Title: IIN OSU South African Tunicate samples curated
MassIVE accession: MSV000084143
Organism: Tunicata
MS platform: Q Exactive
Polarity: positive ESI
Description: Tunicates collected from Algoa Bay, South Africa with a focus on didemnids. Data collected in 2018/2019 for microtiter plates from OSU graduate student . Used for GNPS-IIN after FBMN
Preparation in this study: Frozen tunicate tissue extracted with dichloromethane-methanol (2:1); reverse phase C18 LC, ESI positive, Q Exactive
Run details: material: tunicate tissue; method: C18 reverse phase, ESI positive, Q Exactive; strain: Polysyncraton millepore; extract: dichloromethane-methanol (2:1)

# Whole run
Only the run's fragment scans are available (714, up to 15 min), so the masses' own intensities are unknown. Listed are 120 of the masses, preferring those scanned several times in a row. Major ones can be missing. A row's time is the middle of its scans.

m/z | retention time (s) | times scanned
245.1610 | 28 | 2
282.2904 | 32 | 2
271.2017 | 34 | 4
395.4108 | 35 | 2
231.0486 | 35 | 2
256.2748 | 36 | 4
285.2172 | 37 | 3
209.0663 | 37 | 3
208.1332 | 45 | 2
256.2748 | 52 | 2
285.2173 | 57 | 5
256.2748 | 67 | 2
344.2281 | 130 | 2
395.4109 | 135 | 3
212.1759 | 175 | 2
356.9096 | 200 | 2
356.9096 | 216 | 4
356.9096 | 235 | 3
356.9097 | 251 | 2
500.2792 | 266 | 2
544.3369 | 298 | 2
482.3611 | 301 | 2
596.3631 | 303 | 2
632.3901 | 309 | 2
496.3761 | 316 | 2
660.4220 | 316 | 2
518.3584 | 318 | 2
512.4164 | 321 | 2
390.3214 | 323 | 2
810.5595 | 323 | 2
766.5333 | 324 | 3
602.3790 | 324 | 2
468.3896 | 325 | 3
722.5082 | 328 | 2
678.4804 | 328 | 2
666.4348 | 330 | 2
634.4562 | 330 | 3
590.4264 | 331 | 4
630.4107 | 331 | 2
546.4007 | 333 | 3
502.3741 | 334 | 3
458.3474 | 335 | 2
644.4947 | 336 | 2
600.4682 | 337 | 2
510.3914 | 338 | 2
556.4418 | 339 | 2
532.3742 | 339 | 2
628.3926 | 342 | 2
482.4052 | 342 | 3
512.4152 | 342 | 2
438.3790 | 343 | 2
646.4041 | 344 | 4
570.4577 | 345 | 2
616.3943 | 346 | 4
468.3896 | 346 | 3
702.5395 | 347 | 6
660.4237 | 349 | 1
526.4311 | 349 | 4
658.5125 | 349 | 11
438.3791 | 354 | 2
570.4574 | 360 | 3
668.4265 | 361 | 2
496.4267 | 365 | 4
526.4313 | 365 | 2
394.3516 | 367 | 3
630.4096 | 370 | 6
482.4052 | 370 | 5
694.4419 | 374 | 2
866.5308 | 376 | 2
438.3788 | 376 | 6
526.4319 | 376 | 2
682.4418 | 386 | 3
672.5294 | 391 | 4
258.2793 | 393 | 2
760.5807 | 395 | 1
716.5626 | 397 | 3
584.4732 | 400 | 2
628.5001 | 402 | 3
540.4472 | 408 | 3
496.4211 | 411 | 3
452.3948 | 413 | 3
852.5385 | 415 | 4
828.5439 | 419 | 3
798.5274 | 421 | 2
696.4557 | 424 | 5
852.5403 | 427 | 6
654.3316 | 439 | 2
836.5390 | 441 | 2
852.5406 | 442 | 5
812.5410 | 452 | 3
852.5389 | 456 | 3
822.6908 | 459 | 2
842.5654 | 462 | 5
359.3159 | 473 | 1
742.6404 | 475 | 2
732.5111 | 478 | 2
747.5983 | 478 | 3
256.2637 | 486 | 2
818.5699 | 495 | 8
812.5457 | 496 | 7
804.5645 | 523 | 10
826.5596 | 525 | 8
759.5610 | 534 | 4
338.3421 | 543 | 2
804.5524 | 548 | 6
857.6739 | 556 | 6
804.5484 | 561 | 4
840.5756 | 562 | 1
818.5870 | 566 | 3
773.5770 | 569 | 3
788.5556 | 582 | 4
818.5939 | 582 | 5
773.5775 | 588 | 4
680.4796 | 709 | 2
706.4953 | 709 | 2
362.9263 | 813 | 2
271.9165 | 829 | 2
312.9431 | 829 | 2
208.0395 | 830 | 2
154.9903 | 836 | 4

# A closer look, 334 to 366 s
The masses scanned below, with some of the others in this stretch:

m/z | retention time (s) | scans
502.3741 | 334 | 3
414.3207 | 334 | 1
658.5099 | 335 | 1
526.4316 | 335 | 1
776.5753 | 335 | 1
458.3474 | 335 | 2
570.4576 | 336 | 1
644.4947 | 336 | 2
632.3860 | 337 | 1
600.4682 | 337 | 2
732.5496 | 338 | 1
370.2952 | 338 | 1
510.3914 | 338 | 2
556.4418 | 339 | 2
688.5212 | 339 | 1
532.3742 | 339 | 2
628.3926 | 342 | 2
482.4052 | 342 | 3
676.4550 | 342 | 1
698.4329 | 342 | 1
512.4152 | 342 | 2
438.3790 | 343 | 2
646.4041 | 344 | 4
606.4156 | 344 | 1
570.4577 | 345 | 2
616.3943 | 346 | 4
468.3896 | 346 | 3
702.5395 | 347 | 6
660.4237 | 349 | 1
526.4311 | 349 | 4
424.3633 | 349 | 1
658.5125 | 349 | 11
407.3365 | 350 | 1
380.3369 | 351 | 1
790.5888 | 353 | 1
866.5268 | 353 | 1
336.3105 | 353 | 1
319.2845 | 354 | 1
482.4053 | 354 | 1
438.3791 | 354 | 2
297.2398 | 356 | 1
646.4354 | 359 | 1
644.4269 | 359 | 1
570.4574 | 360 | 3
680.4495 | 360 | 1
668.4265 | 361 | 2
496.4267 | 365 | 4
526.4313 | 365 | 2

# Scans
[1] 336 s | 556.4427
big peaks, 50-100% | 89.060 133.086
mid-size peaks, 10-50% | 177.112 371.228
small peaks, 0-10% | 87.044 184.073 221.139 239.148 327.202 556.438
[M+NH4]+ of C28H58O9; probably Octaethylene glycol monododecyl ether, CCCCCCCCCCCCOCCOCCOCCOCCOCCOCCOCCOCCO or a near isomer. Estimated probability 0.74. Likely class: Organooxygen compounds.
Fragment ions: 87.044: C4H7O2+; 89.060: C4H9O2+; 133.086: C6H13O3+; 177.112: C8H17O4+; 221.139: C10H21O5+; 327.202: C14H31O8+; 371.228: C16H35O9+ (C12H27N lost); 556.438: precursor

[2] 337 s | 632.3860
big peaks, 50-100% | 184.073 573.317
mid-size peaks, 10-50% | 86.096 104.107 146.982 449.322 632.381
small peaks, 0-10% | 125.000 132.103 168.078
Fragments with one fitting formula: 132.103 C6H14NO2+, 104.107 C5H14NO+, 86.096 C5H12N+.

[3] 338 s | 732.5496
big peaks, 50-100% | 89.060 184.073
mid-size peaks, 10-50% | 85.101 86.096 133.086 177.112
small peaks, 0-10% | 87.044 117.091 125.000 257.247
Lipid: PC 32:1 (C40H78NO8P, [M+H]+). Only the total of carbons and double bonds is known.
Fragment ions: 85.101: C6H13+; 86.096: C5H12N+; 87.044: C4H7O2+; 117.091: C6H13O2+; 125.000: C2H6O4P+; 257.247: C16H33O2+

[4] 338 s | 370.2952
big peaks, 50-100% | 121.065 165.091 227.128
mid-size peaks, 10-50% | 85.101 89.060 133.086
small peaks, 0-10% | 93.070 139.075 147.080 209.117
Ion C21H40NO4+, likely [M+NH4]+ of C21H36O4; structure open. Estimated probability 0.99.
Candidates for C21H36O4 [M+NH4]+, with the chance of each: CCCCCCC(C)(C)c1ccc(OCCOCCOCCO)cc1: 0.29; something else: 0.71
Fragment ions: 85.101: C6H13+; 93.070: C7H9+; 121.065: C8H9O+; 139.075: C8H11O2+; 165.091: C10H13O2+; 227.128: C12H19O4+ (C9H21N lost)

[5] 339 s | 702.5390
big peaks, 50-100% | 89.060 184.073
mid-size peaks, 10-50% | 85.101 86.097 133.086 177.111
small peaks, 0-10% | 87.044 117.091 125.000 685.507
Fragments with one fitting formula: 89.060 C4H9O2+, 87.044 C4H7O2+, 86.097 C5H12N+, 85.101 C6H13+.

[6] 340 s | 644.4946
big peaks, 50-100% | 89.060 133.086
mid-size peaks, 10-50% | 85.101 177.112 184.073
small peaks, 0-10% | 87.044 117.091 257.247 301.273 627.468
Level 3: related to the [M+NH4]+ ion of Polidocanol, CCCCCCCCCCCCOCCOCCOCCOCCOCCOCCOCCOCCOCCO, with +C2H4O (+44.0262 Da). That gives C32H66O11 ([M+NH4]+). The formula is firmer than the structure.
Fragment ions: 85.101: C6H13+; 87.044: C4H7O2+; 89.060: C4H9O2+; 117.091: C6H13O2+; 133.086: C6H13O3+; 177.112: C8H17O4+; 257.247: C16H33O2+; 301.273: C18H37O3+; 627.468: C32H67O11+ (NH3 lost)

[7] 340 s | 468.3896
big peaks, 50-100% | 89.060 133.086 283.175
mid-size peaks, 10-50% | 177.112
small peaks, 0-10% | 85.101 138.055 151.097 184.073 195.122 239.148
Ion C24H54NO7+, likely [M+NH4]+ of C24H50O7; structure open. Estimated probability 0.84.
Candidates for C24H50O7 [M+NH4]+, with the chance of each: Hexaethylene glycol monododecyl ether, CCCCCCCCCCCCOCCOCCOCCOCCOCCOCCO: 0.38; CCCCCCCCCCC(C)OCCOCCOCCOCCOCCOCCO (in silico): 0.05; something else: 0.57
Fragment ions: 195.122: C8H19O5+; 283.175: C12H27O7+ (C12H27N lost)

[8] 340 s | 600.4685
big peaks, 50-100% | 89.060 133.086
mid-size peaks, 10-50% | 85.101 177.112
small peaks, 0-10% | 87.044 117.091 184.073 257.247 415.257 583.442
Ion C30H66NO10+, likely [M+NH4]+ of C30H62O10; structure open. Estimated probability 0.97.
Candidates for C30H62O10 [M+NH4]+, with the chance of each: CCCCCCCCCCOCC(C)OCC(C)OCCOCCOCCOCCOCCOCCOCCO: 0.51; Polidocanol, CCCCCCCCCCCCOCCOCCOCCOCCOCCOCCOCCOCCOCCO: 0.03; something else: 0.46
Fragment ions: 85.101: C6H13+; 87.044: C4H7O2+; 89.060: C4H9O2+; 117.091: C6H13O2+; 133.086: C6H13O3+; 177.112: C8H17O4+; 257.247: C16H33O2+; 583.442: C30H63O10+ (NH3 lost)

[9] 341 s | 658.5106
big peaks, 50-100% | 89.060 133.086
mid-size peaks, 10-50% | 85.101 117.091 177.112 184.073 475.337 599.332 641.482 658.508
Losses from the precursor: NH3 to 641.482. Fragments with one fitting formula: 133.086 C6H13O3+, 117.091 C6H13O2+, 89.060 C4H9O2+, 85.101 C6H13+.

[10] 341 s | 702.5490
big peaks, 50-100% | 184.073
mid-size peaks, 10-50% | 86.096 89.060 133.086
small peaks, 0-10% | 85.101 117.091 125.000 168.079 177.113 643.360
Fragments with one fitting formula: 133.086 C6H13O3+, 89.060 C4H9O2+, 86.096 C5H12N+, 85.101 C6H13+.

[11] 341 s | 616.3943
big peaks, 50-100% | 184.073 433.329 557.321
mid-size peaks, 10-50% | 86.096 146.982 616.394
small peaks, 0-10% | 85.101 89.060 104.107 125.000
Ion C30H60NNaO8P+, likely [M+Na]+ of C30H60NO8P; structure open. Estimated probability 0.96.
Fragment ions: 85.101: C6H13+; 86.096: C5H12N+; 146.982: C2H5NaO4P+; 433.329: C25H46NaO4+ (C5H14NO4P lost); 557.321: C27H51NaO8P+ (C3H9N lost); 616.394: precursor

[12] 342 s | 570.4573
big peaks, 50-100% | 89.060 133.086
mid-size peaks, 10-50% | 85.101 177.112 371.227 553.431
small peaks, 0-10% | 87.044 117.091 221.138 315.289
Ion C29H64NO9+, likely [M+NH4]+ of C29H60O9; structure open. Estimated probability 0.97.
Candidates for C29H60O9 [M+NH4]+, with the chance of each: CCCCCCCCCCCCCOCCOCCOCCOCCOCCOCCOCCOCCO: 0.24; CCCCCCCCCCCCOCCOCCOCCOCCOCCOCCOCCOCCOC: 0.04; CC(C)CCCCCCCCCCOCCOCCOCCOCCOCCOCCOCCOCCO: 0.03; something else: 0.69
Fragment ions: 85.101: C6H13+; 87.044: C4H7O2+; 89.060: C4H9O2+; 117.091: C6H13O2+; 133.086: C6H13O3+; 177.112: C8H17O4+; 221.138: C10H21O5+; 371.227: C16H35O9+ (C13H29N lost); 553.431: C29H61O9+ (NH3 lost)

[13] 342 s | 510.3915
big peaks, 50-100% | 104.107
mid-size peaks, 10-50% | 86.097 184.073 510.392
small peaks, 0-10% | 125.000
Probably LPC O-18:0, C26H56NO6P, as [M+H]+. Estimated probability 0.77.
Fragment ions: 86.097: C5H12N+; 104.107: C5H14NO+; 125.000: C2H6O4P+; 510.392: precursor

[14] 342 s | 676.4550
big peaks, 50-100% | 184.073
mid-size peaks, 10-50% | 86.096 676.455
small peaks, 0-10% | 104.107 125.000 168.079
Tentative composition C35H67NO9P+.
Fragment ions: 86.096: C5H12N+; 676.455: precursor

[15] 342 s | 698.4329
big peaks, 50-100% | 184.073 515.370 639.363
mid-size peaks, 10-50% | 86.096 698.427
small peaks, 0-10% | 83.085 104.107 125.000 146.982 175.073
The ion is C35H66NNaO9P+. This ion alone may not settle the call. Estimated probability 0.92.
Fragment ions: 86.096: C5H12N+; 146.982: C2H5NaO4P+; 639.363: C32H57NaO9P+ (C3H9N lost)

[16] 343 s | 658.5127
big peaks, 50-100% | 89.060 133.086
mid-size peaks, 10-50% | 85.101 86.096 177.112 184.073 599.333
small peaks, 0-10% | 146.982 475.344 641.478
Fragments with one fitting formula: 133.086 C6H13O3+, 89.060 C4H9O2+, 86.096 C5H12N+, 85.101 C6H13+.

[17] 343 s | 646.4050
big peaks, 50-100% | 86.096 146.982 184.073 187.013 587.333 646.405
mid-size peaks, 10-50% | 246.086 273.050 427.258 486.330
The ion is C31H62NNaO9P+. Estimated probability 0.91. Likely class: Glycerophospholipids.
Fragment ions: 86.096: C5H12N+; 146.982: C2H5NaO4P+; 187.013: C5H9NaO4P+; 246.086: C8H18NNaO4P+; 273.050: C9H15NaO6P+; 427.258: C21H41NaO5P+; 486.330: C24H50NNaO5P+ (C7H12O4 lost); 587.333: C28H53NaO9P+ (C3H9N lost); 646.405: precursor

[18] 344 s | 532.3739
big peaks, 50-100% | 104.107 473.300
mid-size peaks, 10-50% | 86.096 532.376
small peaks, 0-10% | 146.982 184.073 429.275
Appears at about the same time as scan 13, and the two masses fit one molecule, C26H56NO6P, as [M+H]+ there and [M+Na]+ here. Probably LPC O-18:0, C26H56NO6P, as [M+Na]+. Estimated probability 0.84.
Fragment ions: 86.096: C5H12N+; 104.107: C5H14NO+; 146.982: C2H5NaO4P+; 473.300: C23H47NaO6P+ (C3H9N lost); 532.376: precursor

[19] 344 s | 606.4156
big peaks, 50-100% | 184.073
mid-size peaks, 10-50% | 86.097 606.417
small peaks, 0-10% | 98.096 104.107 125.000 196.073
Ion C31H61NO8P+, likely [M+H]+ of C31H60NO8P; structure open. Estimated probability 0.96.
Fragment ions: 86.097: C5H12N+; 125.000: C2H6O4P+; 196.073: C6H15NO4P+; 606.417: precursor

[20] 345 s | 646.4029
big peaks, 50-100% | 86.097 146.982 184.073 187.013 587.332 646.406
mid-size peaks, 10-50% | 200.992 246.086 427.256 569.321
Tentatively the lipid PC O-23:1;O2 (C31H62NO9P, [M+Na]+). Estimated probability 0.86.
Fragment ions: 86.097: C5H12N+; 146.982: C2H5NaO4P+; 187.013: C5H9NaO4P+; 200.992: C5H7NaO5P+; 246.086: C8H18NNaO4P+; 427.256: C21H41NaO5P+; 587.332: C28H53NaO9P+ (C3H9N lost); 646.406: precursor

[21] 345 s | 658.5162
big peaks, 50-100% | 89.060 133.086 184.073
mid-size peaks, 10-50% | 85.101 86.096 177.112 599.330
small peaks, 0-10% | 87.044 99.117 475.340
Fragments with one fitting formula: 99.117 C7H15+, 89.060 C4H9O2+, 87.044 C4H7O2+, 86.096 C5H12N+, 85.101 C6H13+.

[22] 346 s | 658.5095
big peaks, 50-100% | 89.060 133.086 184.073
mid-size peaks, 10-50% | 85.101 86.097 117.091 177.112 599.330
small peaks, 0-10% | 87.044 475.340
Fragments with one fitting formula: 133.086 C6H13O3+, 117.091 C6H13O2+, 89.060 C4H9O2+, 87.044 C4H7O2+, 86.097 C5H12N+, 85.101 C6H13+.

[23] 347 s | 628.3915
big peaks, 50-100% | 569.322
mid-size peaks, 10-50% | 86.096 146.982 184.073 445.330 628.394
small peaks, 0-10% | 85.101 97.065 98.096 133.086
Ion C31H60NNaO8P+, likely [M+Na]+ of C31H60NO8P; structure open. Estimated probability 0.95.
Fragment ions: 85.101: C6H13+; 86.096: C5H12N+; 97.065: C6H9O+; 98.096: C6H12N+; 146.982: C2H5NaO4P+; 569.322: C28H51NaO8P+ (C3H9N lost); 628.394: precursor

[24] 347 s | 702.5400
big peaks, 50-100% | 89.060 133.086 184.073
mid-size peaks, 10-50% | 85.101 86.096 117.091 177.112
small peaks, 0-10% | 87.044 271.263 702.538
Formula only (level 4): ion C39H77NO7P+; adduct uncertain.
Fragment ions: 85.101: C6H13+; 86.096: C5H12N+; 87.044: C4H7O2+; 117.091: C6H13O2+; 271.263: C17H35O2+; 702.538: precursor

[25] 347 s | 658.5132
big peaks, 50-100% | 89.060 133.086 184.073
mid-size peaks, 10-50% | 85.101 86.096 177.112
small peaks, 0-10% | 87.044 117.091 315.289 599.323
Fragments with one fitting formula: 133.086 C6H13O3+, 89.060 C4H9O2+, 87.044 C4H7O2+, 86.096 C5H12N+, 85.101 C6H13+.

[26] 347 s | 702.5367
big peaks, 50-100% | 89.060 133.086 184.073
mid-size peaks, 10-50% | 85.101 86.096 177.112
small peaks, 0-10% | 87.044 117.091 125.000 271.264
Fragments with one fitting formula: 133.086 C6H13O3+, 117.091 C6H13O2+, 89.060 C4H9O2+, 87.044 C4H7O2+, 86.096 C5H12N+, 85.101 C6H13+.

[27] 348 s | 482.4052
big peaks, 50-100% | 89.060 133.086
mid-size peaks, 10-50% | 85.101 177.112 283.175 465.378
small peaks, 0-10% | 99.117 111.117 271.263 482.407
Ion C25H56NO7+, likely [M+NH4]+ of C25H52O7; structure open. Estimated probability 0.99.
Fragment ions: 85.101: C6H13+; 99.117: C7H15+; 283.175: C12H27O7+ (C13H29N lost); 465.378: C25H53O7+ (NH3 lost); 482.407: precursor

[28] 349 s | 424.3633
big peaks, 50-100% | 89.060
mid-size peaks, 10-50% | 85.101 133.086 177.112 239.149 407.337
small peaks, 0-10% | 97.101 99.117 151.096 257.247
[M+NH4]+ of C22H46O6; probably Laureth-5, CCCCCCCCCCCCOCCOCCOCCOCCOCCO or a near isomer. Estimated probability 0.82.
Fragment ions: 85.101: C6H13+; 151.096: C6H15O4+; 239.149: C10H23O6+ (C12H27N lost); 407.337: C22H47O6+ (NH3 lost)

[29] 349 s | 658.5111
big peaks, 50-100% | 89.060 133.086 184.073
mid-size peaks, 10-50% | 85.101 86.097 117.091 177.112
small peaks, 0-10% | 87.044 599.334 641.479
Fragments with one fitting formula: 133.086 C6H13O3+, 89.060 C4H9O2+, 87.044 C4H7O2+, 86.097 C5H12N+, 85.101 C6H13+.

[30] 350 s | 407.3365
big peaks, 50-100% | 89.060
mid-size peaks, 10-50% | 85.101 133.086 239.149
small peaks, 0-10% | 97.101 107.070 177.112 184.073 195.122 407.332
Appears at about the same time as scan 28, and the two masses fit one molecule, C22H46O6, as [M+NH4]+ there and [M+H]+ here. C22H46O6, [M+H]+: Laureth-5 or an isomer (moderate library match). OCCOCCOCCOCCOCCOCCCCCCCCCCCC Chain, branch and double-bond positions are not determined.
Fragment ions: 85.101: C6H13+; 97.101: C7H13+; 195.122: C8H19O5+; 239.149: C10H23O6+ (C12H24 lost)

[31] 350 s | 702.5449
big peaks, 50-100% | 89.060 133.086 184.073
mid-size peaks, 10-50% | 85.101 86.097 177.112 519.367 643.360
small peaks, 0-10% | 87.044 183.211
Fragments with one fitting formula: 89.060 C4H9O2+, 87.044 C4H7O2+, 86.097 C5H12N+, 85.101 C6H13+.

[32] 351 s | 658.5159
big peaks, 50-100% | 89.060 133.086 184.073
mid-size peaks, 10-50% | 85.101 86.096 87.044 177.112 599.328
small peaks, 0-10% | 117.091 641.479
Fragments with one fitting formula: 133.086 C6H13O3+, 89.060 C4H9O2+, 87.044 C4H7O2+, 86.096 C5H12N+, 85.101 C6H13+.

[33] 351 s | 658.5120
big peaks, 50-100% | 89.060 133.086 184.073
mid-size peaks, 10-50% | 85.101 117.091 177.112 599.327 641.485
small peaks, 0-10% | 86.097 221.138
Losses from the precursor: NH3 to 641.485. Fragments with one fitting formula: 133.086 C6H13O3+, 117.091 C6H13O2+, 89.060 C4H9O2+, 86.097 C5H12N+, 85.101 C6H13+.

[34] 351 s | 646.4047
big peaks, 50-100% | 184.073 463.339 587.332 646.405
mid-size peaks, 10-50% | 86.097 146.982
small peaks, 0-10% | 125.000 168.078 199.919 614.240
Probably PC 23:0;O, C31H62NO9P, as [M+Na]+. Estimated probability 0.70.
Fragment ions: 86.097: C5H12N+; 146.982: C2H5NaO4P+; 463.339: C26H48NaO5+ (C5H14NO4P lost); 587.332: C28H53NaO9P+ (C3H9N lost); 646.405: precursor

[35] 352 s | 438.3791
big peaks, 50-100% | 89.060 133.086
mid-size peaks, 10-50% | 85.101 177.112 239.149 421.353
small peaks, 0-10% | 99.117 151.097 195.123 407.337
Ion C23H52NO6+, likely [M+NH4]+ of C23H48O6; structure open. Estimated probability 0.99.
Fragment ions: 85.101: C6H13+; 99.117: C7H15+; 151.097: C6H15O4+; 195.123: C8H19O5+; 239.149: C10H23O6+ (C13H29N lost); 421.353: C23H49O6+ (NH3 lost)

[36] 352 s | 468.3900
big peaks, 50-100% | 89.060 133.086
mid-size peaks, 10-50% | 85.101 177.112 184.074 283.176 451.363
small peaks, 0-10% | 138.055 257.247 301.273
Ion C24H54NO7+, likely [M+NH4]+ of C24H50O7; structure open. Estimated probability 0.79.
Candidates for C24H50O7 [M+NH4]+, with the chance of each: Hexaethylene glycol monododecyl ether, CCCCCCCCCCCCOCCOCCOCCOCCOCCOCCO: 0.38; CCCCCCCCCCC(C)OCCOCCOCCOCCOCCOCCO (in silico): 0.05; something else: 0.57
Fragment ions: 85.101: C6H13+; 257.247: C16H33O2+; 283.176: C12H27O7+ (C12H27N lost); 451.363: C24H51O7+ (NH3 lost)

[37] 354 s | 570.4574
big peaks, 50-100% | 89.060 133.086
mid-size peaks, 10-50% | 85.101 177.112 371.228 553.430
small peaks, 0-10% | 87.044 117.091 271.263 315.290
Ion C29H64NO9+, likely [M+NH4]+ of C29H60O9; structure open. Estimated probability 0.97. Likely class: Organooxygen compounds.
Candidates for C29H60O9 [M+NH4]+, with the chance of each: CCCCCCCCCCCCCOCCOCCOCCOCCOCCOCCOCCOCCO: 0.24; CCCCCCCCCCCCOCCOCCOCCOCCOCCOCCOCCOCCOC: 0.04; CC(C)CCCCCCCCCCOCCOCCOCCOCCOCCOCCOCCOCCO: 0.03; something else: 0.69
Fragment ions: 85.101: C6H13+; 87.044: C4H7O2+; 89.060: C4H9O2+; 117.091: C6H13O2+; 133.086: C6H13O3+; 177.112: C8H17O4+; 271.263: C17H35O2+; 371.228: C16H35O9+ (C13H29N lost); 553.430: C29H61O9+ (NH3 lost)

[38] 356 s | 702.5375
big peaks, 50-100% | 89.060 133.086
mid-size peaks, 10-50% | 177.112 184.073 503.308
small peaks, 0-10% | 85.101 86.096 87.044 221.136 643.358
Fragments with one fitting formula: 89.060 C4H9O2+, 87.044 C4H7O2+, 86.096 C5H12N+, 85.101 C6H13+.

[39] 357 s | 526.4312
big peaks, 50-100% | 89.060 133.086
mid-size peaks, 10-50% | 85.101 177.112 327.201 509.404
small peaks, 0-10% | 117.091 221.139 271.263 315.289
Ion C27H60NO8+, likely [M+NH4]+ of C27H56O8; structure open. Estimated probability 0.96.
Candidates for C27H56O8 [M+NH4]+, with the chance of each: CCCCCCCCCCCCCOCCOCCOCCOCCOCCOCCOCCO: 0.19; CCCCCCCCCCCC(C)OCCOCCOCCOCCOCCOCCOCCO (in silico): 0.10; something else: 0.71
Fragment ions: 85.101: C6H13+; 117.091: C6H13O2+; 271.263: C17H35O2+; 327.201: C14H31O8+ (C13H29N lost); 509.404: C27H57O8+ (NH3 lost)

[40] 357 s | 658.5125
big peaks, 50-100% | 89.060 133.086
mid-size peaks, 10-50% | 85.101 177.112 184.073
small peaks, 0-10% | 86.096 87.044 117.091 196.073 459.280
Ion C33H72NO11+, likely [M+NH4]+ of C33H68O11; structure open. This scan alone may not settle the call. Estimated probability 0.81.
Candidates for C33H68O11 [M+NH4]+, with the chance of each: CCCCCCCCCCCC(C)OCCOCCOCCOCCOCCOCCOCCOCCOCCOCCO: 0.10; C13-Alcohol-10-ethoxylate, CCCCCCCCCCCCCOCCOCCOCCOCCOCCOCCOCCOCCOCCOCCO: 0.08; something else: 0.82
Fragment ions: 85.101: C6H13+; 87.044: C4H7O2+; 89.060: C4H9O2+; 117.091: C6H13O2+; 133.086: C6H13O3+; 177.112: C8H17O4+; 459.280: C20H43O11+ (C13H29N lost)

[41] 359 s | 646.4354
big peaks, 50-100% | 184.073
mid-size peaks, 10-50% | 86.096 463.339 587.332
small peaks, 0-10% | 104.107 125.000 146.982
Tentative composition C32H64NNaO8P+. What was isolated is the M+2 isotope of that ion. Estimated probability 0.58.

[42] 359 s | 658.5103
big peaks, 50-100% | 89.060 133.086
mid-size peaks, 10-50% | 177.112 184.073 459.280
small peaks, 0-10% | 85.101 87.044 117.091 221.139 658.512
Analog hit: Polidocanol | CCCCCCCCCCCCOCCOCCOCCOCCOCCOCCOCCOCCOCCO | [M+NH4]+ | delta +58.0419 | +C3H6O. That gives C33H68O11 ([M+NH4]+). The formula is firmer than the structure.
Fragment ions: 85.101: C6H13+; 87.044: C4H7O2+; 89.060: C4H9O2+; 117.091: C6H13O2+; 133.086: C6H13O3+; 177.112: C8H17O4+; 221.139: C10H21O5+; 658.512: precursor

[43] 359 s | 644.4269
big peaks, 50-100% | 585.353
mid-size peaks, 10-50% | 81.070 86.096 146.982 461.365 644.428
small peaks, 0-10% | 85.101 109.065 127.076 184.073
Probably PC 24:0, C32H64NO8P, as [M+Na]+. Estimated probability 0.85.
Fragment ions: 81.070: C6H9+; 85.101: C6H13+; 86.096: C5H12N+; 109.065: C7H9O+; 127.076: C7H11O2+; 146.982: C2H5NaO4P+; 461.365: C29H49O4+; 585.353: C29H55NaO8P+ (C3H9N lost); 644.428: precursor

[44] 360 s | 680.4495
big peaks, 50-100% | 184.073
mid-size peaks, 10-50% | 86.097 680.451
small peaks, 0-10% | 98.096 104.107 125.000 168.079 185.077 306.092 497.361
The ion is C34H67NO10P+. Estimated probability 0.99. Likely class: Glycerophospholipids.
Fragment ions: 86.097: C5H12N+; 125.000: C2H6O4P+; 680.451: precursor

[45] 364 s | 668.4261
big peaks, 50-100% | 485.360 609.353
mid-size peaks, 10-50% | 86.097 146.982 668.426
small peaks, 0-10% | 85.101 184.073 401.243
Ion C34H64NNaO8P+, likely [M+Na]+ of C34H64NO8P; structure open. Estimated probability 0.97.
Fragment ions: 86.097: C5H12N+; 146.982: C2H5NaO4P+; 609.353: C31H55NaO8P+ (C3H9N lost); 668.426: precursor

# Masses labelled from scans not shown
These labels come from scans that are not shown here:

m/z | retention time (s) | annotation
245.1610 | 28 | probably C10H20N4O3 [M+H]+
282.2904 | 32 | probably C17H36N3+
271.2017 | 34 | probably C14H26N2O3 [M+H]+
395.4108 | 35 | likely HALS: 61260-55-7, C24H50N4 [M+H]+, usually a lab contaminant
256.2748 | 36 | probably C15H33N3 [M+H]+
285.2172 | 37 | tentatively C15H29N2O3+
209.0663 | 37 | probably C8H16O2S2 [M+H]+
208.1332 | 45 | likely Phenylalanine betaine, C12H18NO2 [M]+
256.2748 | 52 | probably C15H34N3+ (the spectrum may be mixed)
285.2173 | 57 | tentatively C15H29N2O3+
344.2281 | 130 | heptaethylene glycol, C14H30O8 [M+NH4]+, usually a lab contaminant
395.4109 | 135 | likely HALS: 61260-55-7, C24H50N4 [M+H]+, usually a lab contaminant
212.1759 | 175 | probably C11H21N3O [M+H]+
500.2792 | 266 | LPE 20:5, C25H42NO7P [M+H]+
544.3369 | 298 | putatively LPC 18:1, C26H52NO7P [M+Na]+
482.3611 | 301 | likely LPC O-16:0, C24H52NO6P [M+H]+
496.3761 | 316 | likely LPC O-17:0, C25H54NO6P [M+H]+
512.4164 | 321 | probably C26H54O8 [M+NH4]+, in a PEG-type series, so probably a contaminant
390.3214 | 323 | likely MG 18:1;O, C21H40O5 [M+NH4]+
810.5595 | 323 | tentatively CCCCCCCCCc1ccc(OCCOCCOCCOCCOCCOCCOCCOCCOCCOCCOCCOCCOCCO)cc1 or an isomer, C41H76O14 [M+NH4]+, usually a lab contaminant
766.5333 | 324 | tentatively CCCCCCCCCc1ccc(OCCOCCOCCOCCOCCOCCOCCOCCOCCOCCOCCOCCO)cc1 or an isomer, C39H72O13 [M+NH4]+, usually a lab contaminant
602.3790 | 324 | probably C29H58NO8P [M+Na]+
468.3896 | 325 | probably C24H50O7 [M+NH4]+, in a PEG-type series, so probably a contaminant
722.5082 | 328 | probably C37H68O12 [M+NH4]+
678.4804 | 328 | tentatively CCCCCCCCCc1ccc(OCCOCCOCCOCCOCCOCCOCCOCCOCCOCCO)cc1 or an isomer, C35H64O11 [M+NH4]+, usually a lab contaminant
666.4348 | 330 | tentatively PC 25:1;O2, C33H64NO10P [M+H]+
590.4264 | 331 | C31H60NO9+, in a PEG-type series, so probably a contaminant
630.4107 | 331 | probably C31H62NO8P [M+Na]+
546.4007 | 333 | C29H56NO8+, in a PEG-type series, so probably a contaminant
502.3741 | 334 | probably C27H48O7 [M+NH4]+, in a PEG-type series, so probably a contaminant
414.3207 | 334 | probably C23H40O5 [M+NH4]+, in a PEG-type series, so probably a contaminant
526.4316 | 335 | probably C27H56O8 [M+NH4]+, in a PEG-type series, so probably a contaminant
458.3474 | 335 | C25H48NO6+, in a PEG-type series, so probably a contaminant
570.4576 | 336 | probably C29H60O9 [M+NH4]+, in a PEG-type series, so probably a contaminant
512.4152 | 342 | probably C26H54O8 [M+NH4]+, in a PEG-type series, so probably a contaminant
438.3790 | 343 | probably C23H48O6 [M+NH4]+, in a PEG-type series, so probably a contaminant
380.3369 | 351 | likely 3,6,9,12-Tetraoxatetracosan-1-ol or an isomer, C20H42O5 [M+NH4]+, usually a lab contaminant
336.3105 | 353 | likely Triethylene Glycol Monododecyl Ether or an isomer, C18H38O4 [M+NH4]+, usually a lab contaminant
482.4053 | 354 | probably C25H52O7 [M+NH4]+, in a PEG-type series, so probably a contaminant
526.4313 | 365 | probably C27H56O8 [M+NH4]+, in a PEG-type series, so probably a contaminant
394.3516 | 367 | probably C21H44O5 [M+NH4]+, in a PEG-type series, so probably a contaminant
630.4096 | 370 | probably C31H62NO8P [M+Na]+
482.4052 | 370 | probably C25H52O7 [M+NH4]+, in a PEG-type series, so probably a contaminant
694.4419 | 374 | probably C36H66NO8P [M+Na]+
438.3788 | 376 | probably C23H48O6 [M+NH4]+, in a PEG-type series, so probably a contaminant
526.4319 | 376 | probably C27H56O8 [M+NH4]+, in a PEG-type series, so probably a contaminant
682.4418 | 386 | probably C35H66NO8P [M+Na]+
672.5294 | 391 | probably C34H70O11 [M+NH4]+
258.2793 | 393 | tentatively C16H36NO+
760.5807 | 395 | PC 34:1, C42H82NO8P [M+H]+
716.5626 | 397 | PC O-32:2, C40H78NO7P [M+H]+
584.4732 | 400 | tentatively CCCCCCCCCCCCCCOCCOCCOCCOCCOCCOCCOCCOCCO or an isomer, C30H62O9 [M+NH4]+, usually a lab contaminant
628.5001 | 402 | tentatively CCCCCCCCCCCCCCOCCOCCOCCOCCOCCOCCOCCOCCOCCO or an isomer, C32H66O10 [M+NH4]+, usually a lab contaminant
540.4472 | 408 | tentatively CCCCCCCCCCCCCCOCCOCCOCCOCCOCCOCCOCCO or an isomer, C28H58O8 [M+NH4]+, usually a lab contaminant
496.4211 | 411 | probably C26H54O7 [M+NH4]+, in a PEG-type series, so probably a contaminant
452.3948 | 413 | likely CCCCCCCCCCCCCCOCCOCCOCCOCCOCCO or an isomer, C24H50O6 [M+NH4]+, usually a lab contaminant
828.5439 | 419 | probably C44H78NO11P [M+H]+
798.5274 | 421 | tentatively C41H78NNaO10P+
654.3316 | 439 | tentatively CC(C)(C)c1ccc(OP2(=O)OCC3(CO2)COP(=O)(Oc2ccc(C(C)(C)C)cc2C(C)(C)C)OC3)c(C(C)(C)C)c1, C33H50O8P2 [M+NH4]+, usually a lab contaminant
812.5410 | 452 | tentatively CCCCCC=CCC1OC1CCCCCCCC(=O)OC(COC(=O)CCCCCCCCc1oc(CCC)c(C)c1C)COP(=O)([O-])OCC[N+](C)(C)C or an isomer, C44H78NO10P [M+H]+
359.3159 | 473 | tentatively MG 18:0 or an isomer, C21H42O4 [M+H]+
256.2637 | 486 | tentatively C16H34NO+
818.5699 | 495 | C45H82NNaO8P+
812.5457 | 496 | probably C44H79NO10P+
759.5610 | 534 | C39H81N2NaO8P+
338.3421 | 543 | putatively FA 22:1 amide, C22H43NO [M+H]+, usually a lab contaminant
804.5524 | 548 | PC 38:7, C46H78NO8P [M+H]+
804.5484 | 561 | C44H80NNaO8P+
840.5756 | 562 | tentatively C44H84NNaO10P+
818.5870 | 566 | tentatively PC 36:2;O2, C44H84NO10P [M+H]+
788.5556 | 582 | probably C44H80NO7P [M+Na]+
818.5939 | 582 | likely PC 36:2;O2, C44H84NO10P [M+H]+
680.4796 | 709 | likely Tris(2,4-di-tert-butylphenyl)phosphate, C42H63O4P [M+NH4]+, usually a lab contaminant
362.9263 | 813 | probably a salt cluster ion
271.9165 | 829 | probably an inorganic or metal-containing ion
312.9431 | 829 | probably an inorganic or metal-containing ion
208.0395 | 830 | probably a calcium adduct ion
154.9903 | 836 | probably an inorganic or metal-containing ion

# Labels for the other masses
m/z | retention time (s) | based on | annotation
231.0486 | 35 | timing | probably [M+Na]+ of the molecule that gives 209.0663 (C8H16O2S2)
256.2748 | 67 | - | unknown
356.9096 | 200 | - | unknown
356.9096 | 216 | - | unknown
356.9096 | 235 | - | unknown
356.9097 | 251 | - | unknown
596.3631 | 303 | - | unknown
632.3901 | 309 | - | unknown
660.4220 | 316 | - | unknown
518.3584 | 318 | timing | probably [M+Na]+ of the molecule that gives 496.3761 (likely LPC O-17:0)
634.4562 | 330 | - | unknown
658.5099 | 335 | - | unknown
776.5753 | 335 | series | probably a PEG-type polymer or detergent, one of a series 44.026 Da apart in neutral mass
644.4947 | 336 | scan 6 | probably C32H66O11 [M+NH4]+, in a PEG-type series, so probably a contaminant
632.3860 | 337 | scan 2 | unknown
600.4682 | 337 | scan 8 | probably C30H62O10 [M+NH4]+, in a PEG-type series, so probably a contaminant
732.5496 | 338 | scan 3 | PC 32:1, C40H78NO8P [M+H]+, though it lies in a PEG-type series
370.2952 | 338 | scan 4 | probably C21H36O4 [M+NH4]+, in a PEG-type series, so probably a contaminant
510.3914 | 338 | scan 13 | likely LPC O-18:0, C26H56NO6P [M+H]+
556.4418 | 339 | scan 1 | likely Octaethylene glycol monododecyl ether or an isomer, C28H58O9 [M+NH4]+, usually a lab contaminant
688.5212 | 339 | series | probably a PEG-type polymer or detergent, one of a series 44.026 Da apart in neutral mass
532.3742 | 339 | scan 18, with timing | probably [M+Na]+ of the molecule that gives 510.3914 (likely LPC O-18:0)
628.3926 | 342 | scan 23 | probably C31H60NO8P [M+Na]+
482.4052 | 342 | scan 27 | probably C25H52O7 [M+NH4]+, in a PEG-type series, so probably a contaminant
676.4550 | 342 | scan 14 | tentatively C35H67NO9P+
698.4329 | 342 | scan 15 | probably C35H66NNaO9P+
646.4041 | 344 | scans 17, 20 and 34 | likely PC 23:0;O, C31H62NO9P [M+Na]+
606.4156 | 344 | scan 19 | probably C31H60NO8P [M+H]+
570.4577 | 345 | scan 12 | probably C29H60O9 [M+NH4]+, in a PEG-type series, so probably a contaminant
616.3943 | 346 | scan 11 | probably C30H60NO8P [M+Na]+
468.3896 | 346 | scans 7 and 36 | probably C24H50O7 [M+NH4]+, in a PEG-type series, so probably a contaminant
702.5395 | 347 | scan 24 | C39H77NO7P+
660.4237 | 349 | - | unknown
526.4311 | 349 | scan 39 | probably C27H56O8 [M+NH4]+, in a PEG-type series, so probably a contaminant
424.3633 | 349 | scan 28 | likely Laureth-5 or an isomer, C22H46O6 [M+NH4]+, usually a lab contaminant
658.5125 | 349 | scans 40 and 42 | probably C33H68O11 [M+NH4]+
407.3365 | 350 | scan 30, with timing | probably [M+H]+ of the molecule that gives 424.3633 (likely Laureth-5 or an isomer), usually a lab contaminant
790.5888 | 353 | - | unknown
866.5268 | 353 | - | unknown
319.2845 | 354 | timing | probably [M+H]+ of the molecule that gives 336.3105 (likely Triethylene Glycol Monododecyl Ether or an isomer), usually a lab contaminant
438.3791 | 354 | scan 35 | probably C23H48O6 [M+NH4]+, in a PEG-type series, so probably a contaminant
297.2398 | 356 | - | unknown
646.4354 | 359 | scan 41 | perhaps an isotope peak of C32H64NNaO8P+
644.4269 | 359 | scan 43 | likely PC 24:0, C32H64NO8P [M+Na]+
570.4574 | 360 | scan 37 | probably C29H60O9 [M+NH4]+, in a PEG-type series, so probably a contaminant
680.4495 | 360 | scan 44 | C34H67NO10P+
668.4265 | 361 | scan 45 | probably C34H64NO8P [M+Na]+
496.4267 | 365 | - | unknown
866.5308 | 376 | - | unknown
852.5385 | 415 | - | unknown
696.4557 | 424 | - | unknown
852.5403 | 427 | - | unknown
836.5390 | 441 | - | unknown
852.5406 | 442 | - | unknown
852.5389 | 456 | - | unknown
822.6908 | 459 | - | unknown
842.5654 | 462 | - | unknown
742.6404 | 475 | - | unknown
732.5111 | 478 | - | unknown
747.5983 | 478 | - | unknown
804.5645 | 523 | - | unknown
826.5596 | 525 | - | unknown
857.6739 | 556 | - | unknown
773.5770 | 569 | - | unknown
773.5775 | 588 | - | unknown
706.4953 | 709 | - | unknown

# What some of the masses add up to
- At 37 s, 2 masses probably come from one molecule, C8H16O2S2: 209.0663 [M+H]+ and 231.0486 [M+Na]+.
- At 316 s, 2 masses probably come from one molecule, likely LPC O-17:0 (C25H54NO6P): 496.3761 [M+H]+ and 518.3584 [M+Na]+.
- At 338 s, 2 masses probably come from one molecule, likely LPC O-18:0 (C26H56NO6P): 510.3914 [M+H]+ and 532.3742 [M+Na]+.
- At 349 s, 2 masses probably come from one molecule, likely Laureth-5 or an isomer (C22H46O6), usually a lab contaminant: 424.3633 [M+NH4]+ and 407.3365 [M+H]+.
- At 353 s, 2 masses probably come from one molecule, likely Triethylene Glycol Monododecyl Ether or an isomer (C18H38O4), usually a lab contaminant: 336.3105 [M+NH4]+ and 319.2845 [M+H]+.